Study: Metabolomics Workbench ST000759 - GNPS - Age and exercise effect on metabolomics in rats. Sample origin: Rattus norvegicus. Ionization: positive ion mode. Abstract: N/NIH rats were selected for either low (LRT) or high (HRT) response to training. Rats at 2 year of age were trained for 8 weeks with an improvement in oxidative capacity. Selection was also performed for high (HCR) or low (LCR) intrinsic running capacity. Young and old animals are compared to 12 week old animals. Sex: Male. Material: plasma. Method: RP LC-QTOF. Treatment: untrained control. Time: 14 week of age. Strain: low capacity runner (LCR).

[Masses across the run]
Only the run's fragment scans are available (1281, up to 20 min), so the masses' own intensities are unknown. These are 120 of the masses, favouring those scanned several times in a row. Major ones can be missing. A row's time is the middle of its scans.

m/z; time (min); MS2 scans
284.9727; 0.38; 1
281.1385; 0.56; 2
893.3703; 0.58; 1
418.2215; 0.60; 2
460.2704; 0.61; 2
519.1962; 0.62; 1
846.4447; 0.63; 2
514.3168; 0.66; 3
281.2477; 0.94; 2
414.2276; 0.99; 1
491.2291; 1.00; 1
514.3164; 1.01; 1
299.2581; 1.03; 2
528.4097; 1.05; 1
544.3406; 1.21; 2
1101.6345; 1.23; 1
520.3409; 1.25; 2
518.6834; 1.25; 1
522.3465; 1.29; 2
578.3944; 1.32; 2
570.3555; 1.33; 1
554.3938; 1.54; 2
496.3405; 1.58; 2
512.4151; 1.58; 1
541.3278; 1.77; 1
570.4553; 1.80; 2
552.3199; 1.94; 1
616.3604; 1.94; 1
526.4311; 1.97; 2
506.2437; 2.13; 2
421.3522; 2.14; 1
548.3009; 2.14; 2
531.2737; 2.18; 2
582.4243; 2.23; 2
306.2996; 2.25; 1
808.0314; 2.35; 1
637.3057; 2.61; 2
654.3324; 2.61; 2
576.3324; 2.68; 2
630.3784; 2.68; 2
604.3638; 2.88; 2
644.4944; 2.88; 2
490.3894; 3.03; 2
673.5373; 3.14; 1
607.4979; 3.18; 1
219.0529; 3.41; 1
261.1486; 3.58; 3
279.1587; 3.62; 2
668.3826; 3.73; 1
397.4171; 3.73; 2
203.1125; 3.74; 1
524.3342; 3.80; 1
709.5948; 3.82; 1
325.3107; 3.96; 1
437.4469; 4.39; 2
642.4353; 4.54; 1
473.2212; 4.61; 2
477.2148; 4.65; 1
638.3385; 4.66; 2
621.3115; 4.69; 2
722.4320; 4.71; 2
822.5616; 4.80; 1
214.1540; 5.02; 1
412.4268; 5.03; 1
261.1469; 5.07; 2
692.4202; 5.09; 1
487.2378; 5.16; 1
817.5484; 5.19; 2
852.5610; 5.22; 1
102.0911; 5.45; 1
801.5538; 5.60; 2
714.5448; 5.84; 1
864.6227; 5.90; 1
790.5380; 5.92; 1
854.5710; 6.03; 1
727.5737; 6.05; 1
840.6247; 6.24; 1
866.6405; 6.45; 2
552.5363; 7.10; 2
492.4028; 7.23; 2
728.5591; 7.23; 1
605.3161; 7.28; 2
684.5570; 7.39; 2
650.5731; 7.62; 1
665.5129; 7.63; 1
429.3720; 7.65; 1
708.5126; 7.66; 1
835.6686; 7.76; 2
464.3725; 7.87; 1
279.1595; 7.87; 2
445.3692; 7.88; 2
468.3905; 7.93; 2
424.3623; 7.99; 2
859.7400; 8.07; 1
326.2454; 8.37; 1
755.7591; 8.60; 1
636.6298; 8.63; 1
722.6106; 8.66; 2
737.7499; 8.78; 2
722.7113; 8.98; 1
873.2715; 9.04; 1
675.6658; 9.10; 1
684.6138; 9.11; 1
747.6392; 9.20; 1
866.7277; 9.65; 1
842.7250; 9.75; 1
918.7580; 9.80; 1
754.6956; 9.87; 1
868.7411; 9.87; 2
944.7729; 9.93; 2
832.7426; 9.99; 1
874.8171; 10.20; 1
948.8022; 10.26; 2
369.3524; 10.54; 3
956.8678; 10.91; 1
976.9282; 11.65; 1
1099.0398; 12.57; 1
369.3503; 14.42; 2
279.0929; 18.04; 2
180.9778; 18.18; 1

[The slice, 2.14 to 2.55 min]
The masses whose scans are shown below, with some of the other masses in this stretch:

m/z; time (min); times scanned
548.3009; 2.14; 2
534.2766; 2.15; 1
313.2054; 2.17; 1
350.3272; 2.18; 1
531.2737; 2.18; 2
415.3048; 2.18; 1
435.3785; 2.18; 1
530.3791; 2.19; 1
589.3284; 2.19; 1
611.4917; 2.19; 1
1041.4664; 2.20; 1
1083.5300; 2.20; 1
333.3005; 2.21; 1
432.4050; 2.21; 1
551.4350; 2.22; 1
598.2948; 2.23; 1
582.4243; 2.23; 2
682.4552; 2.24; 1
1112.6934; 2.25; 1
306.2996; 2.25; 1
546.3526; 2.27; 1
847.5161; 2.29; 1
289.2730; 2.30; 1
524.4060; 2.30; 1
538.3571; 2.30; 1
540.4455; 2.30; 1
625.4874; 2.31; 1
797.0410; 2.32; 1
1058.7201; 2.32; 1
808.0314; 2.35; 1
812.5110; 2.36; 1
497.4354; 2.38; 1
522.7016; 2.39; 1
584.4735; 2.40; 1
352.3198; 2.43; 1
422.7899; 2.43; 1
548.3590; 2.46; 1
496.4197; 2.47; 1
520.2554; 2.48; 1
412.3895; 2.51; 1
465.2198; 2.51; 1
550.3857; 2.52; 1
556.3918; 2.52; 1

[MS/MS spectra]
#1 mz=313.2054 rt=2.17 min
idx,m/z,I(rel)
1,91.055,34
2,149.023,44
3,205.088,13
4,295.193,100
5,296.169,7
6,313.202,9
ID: Losses from the precursor: H2O to 295.193. Fragments with one fitting formula: 91.055 C7H7+. Commonly read as 91.055 (benzyl or tropylium), though other structures fit. No confident formula. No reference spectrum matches.

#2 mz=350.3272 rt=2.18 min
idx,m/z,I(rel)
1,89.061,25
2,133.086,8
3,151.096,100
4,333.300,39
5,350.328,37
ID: Tentatively 2-[2-(2-tridecoxyethoxy)ethoxy]ethanol, CCCCCCCCCCCCCOCCOCCOCCO or a related isomer (C19H40O4, [M+NH4]+). Estimated probability 0.51. Likely class: Organooxygen compounds.
Peaks: 151.096: C6H15O4+ | 333.300: C19H41O4+ | 350.328: C19H44NO4+ (precursor)

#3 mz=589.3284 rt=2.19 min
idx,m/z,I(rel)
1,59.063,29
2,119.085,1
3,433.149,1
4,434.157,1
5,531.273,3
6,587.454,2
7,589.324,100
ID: Best ion formula, uncertain: C35H45N2O6+. Another ion of the same compound would help confirm this.

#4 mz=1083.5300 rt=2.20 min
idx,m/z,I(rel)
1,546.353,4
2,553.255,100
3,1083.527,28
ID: Best ion formula, uncertain: C66H76NaO12+. Another ion of the same compound would help confirm this. Much of the strong signal is not assigned to this ion.

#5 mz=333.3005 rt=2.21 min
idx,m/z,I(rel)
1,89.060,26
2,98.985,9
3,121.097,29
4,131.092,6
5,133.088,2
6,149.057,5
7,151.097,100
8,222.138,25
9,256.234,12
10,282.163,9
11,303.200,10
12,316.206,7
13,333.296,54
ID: Appears at about the same time as scan 2, and the two masses fit one molecule, C19H40O4, as [M+NH4]+ there and [M+H]+ here. Without that clue: Fragments with one fitting formula: 89.060 C4H9O2+. Commonly read as 89.060 (polyethylene glycol unit), though other structures fit. Formula candidates: C19H41O4+ 0.31. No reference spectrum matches.

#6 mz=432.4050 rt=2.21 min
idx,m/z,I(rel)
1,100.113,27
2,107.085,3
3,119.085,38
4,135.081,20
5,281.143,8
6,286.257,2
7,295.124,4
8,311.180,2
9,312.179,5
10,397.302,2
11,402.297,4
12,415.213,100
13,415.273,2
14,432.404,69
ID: Fragments with one fitting formula: 119.085 C9H11+, 100.113 C6H14N+. No confident formula. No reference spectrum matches.

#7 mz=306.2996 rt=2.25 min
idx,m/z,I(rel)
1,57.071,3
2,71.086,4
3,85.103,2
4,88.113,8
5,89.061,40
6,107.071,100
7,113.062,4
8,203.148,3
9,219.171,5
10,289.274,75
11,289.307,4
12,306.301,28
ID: C17H40NO3+; most likely C17H36O3 as [M+NH4]+. No structure assigned. Estimated probability 0.95. Likely class: Organooxygen compounds.
Ranked candidates for C17H36O3 [M+NH4]+: 2-(2-tridecoxyethoxy)ethanol, CCCCCCCCCCCCCOCCOCCO: 44% | 2-[2-(11-methyldodecoxy)ethoxy]ethanol, CC(C)CCCCCCCCCCOCCOCCO: 3% | other: 53%
Peaks: 107.071: C4H11O3+ | 289.274: C17H37O3+ | 306.301: C17H40NO3+ (precursor)

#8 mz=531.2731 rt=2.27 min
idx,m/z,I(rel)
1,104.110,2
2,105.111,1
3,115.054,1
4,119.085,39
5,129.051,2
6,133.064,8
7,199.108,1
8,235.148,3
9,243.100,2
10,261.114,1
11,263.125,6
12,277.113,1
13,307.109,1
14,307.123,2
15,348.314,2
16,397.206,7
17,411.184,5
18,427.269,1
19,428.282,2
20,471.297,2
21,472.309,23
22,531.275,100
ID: Best ion formula, uncertain: C33H39O6+. Another ion of the same compound would help confirm this.

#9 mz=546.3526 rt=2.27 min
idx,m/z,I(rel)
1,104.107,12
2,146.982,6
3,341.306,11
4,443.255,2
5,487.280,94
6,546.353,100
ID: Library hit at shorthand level: LPC 18:0 | C26H54NO7P | [M+Na]+. Belongs to lysophosphatidylcholine.
Peaks: 104.107: C5H14NO+ | 146.982: C2H5NaO4P+ | 341.306: C21H41O3+ | 443.255: C21H41NaO6P+ | 487.280: C23H45NaO7P+ | 546.353: C26H54NNaO7P+ (precursor)

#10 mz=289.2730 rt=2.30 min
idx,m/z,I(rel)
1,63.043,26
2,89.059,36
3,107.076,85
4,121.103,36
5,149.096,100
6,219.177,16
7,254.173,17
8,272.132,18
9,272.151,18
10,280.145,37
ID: Appears at about the same time as scan 7, and together they fit one molecule, C17H36O3, as [M+NH4]+ there and [M+H]+ here. So this ion is probably C17H37O3+.

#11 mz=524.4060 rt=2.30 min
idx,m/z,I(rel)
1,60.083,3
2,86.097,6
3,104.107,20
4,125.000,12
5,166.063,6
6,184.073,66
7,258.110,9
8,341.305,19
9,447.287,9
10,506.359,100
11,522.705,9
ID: Fragments with one fitting formula: 104.107 C5H14NO+, 86.097 C5H12N+. Commonly read as 104.107 (choline), though other structures fit. No confident formula. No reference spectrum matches.

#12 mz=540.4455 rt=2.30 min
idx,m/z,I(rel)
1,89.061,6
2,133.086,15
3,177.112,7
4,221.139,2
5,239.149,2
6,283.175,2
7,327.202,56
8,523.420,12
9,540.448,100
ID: C28H62NO8+; most likely C28H58O8 as [M+NH4]+. No structure assigned. Estimated probability 0.87.
Ranked candidates for C28H58O8 [M+NH4]+: CCCCCCCCCCCCCCOCCOCCOCCOCCOCCOCCOCCO: 26% | CCCCCCCCCCCCC(C)OCCOCCOCCOCCOCCOCCOCCO (in silico): 6% | other: 68%
Peaks: 327.202: C14H31O8+ | 523.420: C28H59O8+ | 540.448: C28H62NO8+ (precursor)

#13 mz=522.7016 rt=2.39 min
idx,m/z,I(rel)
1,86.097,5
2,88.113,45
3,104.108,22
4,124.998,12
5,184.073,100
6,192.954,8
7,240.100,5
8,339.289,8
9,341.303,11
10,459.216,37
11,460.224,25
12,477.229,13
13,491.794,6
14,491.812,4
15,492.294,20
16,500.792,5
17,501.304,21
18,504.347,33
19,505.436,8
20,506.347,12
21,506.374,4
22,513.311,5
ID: Fragments with one fitting formula: 104.108 C5H14NO+, 88.113 C5H14N+, 86.097 C5H12N+. Commonly read as 104.108 (choline), though other structures fit. No confident formula. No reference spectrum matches.

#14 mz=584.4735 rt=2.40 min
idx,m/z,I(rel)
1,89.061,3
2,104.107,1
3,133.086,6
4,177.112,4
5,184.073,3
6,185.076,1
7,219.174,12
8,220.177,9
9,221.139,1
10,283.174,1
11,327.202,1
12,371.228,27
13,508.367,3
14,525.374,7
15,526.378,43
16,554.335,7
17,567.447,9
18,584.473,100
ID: Best ion formula, uncertain: C30H66NO9+.

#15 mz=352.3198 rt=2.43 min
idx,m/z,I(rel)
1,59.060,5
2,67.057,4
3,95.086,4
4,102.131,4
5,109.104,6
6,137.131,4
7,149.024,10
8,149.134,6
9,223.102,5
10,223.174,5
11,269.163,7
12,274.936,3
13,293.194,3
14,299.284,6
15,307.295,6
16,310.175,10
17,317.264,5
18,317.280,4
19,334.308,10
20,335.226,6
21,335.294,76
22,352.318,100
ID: Losses from the precursor: NH3 to 335.294, H2O to 334.308. Formula candidates: C22H42NO2+ 0.86. If right, neutral C22H41NO2, [M+H]+. If C22H42NO2+: peaks explained: 335.294 C22H39O2+, 334.308 C22H40NO+, 149.134 C11H17+, 95.086 C7H11+. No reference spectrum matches.

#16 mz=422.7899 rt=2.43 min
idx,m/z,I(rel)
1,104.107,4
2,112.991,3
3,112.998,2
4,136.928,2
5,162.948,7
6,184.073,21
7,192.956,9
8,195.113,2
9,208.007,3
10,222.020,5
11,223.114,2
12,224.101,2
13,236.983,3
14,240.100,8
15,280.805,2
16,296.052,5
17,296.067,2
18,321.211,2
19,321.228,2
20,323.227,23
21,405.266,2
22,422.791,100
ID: Fragments with one fitting formula: 104.107 C5H14NO+. Commonly read as 104.107 (choline), though other structures fit. No confident formula. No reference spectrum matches.

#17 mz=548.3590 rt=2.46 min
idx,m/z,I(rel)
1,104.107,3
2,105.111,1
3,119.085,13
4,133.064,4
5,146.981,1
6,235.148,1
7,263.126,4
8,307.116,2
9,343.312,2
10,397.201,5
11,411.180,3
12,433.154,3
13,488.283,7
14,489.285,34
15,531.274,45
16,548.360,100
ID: Best ion formula, uncertain: C26H54NNaO7P+. What was isolated is the M+2 isotope of that ion.

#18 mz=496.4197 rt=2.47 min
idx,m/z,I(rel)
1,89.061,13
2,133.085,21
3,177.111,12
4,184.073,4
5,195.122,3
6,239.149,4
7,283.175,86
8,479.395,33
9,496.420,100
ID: C26H58NO7+; most likely C26H54O7 as [M+NH4]+. No structure assigned. Estimated probability 0.99. Likely class: Organooxygen compounds.
Peaks: 239.149: C10H23O6+ | 283.175: C12H27O7+ | 479.395: C26H55O7+ | 496.420: C26H58NO7+ (precursor)

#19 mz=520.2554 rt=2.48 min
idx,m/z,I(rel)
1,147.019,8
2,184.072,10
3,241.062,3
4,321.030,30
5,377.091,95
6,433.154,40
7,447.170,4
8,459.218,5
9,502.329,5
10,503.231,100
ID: Ion C28H39KN3O4+; neutral C28H39N3O4, RDBE 11; structure open.
Peaks: 321.030: C15H10KN2O4+ | 377.091: C19H18KN2O4+ | 433.154: C23H26KN2O4+ | 447.170: C24H28KN2O4+ | 503.231: C28H36KN2O4+

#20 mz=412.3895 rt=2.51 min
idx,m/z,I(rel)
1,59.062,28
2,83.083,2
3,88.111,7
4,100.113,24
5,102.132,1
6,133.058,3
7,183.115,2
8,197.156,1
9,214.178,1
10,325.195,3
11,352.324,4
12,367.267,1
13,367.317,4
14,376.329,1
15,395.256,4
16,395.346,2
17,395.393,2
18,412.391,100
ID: Fragments with one fitting formula: 100.113 C6H14N+, 88.111 C5H14N+. No confident formula. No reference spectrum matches.

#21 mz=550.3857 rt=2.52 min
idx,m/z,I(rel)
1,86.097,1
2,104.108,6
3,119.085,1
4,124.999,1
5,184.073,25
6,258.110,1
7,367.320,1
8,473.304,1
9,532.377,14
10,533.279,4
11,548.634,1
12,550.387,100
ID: Level 3: LPC 20:1 | C28H56NO7P | [M+H]+.
Peaks: 104.108: C5H14NO+ | 124.999: C2H6O4P+ | 184.073: C5H15NO4P+ | 367.320: C23H43O3+ | 532.377: C28H55NO6P+ | 550.387: C28H57NO7P+ (precursor)

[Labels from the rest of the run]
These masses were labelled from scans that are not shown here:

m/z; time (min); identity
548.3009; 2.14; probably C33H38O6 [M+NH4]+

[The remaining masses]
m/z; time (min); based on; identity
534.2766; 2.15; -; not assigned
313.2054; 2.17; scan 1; not assigned
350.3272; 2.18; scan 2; tentatively 2-[2-(2-tridecoxyethoxy)ethoxy]ethanol or an isomer, C19H40O4 [M+NH4]+, usually a lab contaminant
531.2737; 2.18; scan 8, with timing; probably [M+H]+ of the molecule that gives 548.3009 (C33H38O6)
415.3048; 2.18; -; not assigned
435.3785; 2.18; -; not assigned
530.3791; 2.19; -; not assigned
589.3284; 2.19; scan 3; tentatively C35H45N2O6+
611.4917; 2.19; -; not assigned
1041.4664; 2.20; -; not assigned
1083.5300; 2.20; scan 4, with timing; probably [2M+Na]+ of the molecule that gives 548.3009 (C33H38O6)
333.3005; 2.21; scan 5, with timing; probably [M+H]+ of the molecule that gives 350.3272 (tentatively 2-[2-(2-tridecoxyethoxy)ethoxy]ethanol or an isomer), usually a lab contaminant
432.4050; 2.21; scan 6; not assigned
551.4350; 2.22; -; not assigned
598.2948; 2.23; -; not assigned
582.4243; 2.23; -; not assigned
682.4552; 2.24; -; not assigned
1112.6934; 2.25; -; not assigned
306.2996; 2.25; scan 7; probably C17H36O3 [M+NH4]+, in a PEG-type series, so probably a contaminant
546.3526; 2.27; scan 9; putatively LPC 18:0, C26H54NO7P [M+Na]+
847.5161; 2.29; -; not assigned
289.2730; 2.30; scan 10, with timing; probably [M+H]+ of the molecule that gives 306.2996 (C17H36O3), in a PEG-type series, so probably a contaminant
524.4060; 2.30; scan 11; not assigned
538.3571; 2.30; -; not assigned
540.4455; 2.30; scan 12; probably C28H58O8 [M+NH4]+, in a PEG-type series, so probably a contaminant
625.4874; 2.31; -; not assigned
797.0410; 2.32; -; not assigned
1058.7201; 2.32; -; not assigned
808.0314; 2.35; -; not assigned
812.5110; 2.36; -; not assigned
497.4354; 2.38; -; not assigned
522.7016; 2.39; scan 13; not assigned
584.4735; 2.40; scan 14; tentatively C30H66NO9+, in a PEG-type series, so probably a contaminant
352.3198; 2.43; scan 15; not assigned
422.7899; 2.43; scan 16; not assigned
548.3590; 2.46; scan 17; perhaps an isotope peak of C26H54NNaO7P+
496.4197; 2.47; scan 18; probably C26H54O7 [M+NH4]+, in a PEG-type series, so probably a contaminant
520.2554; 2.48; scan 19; C28H39KN3O4+
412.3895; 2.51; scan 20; not assigned
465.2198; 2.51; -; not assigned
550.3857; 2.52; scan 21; LPC 20:1, C28H56NO7P [M+H]+
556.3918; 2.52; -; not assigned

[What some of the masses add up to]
- At 2.14 min, 3 masses probably come from one molecule, C33H38O6: 548.3009 [M+NH4]+, 531.2737 [M+H]+ and 1083.5300 [2M+Na]+.
- At 2.18 min, 2 masses probably come from one molecule, tentatively 2-[2-(2-tridecoxyethoxy)ethoxy]ethanol or an isomer (C19H40O4), usually a lab contaminant: 350.3272 [M+NH4]+ and 333.3005 [M+H]+.
- At 2.25 min, 2 masses probably come from one molecule, C17H36O3, in a PEG-type series, so probably a contaminant: 306.2996 [M+NH4]+ and 289.2730 [M+H]+.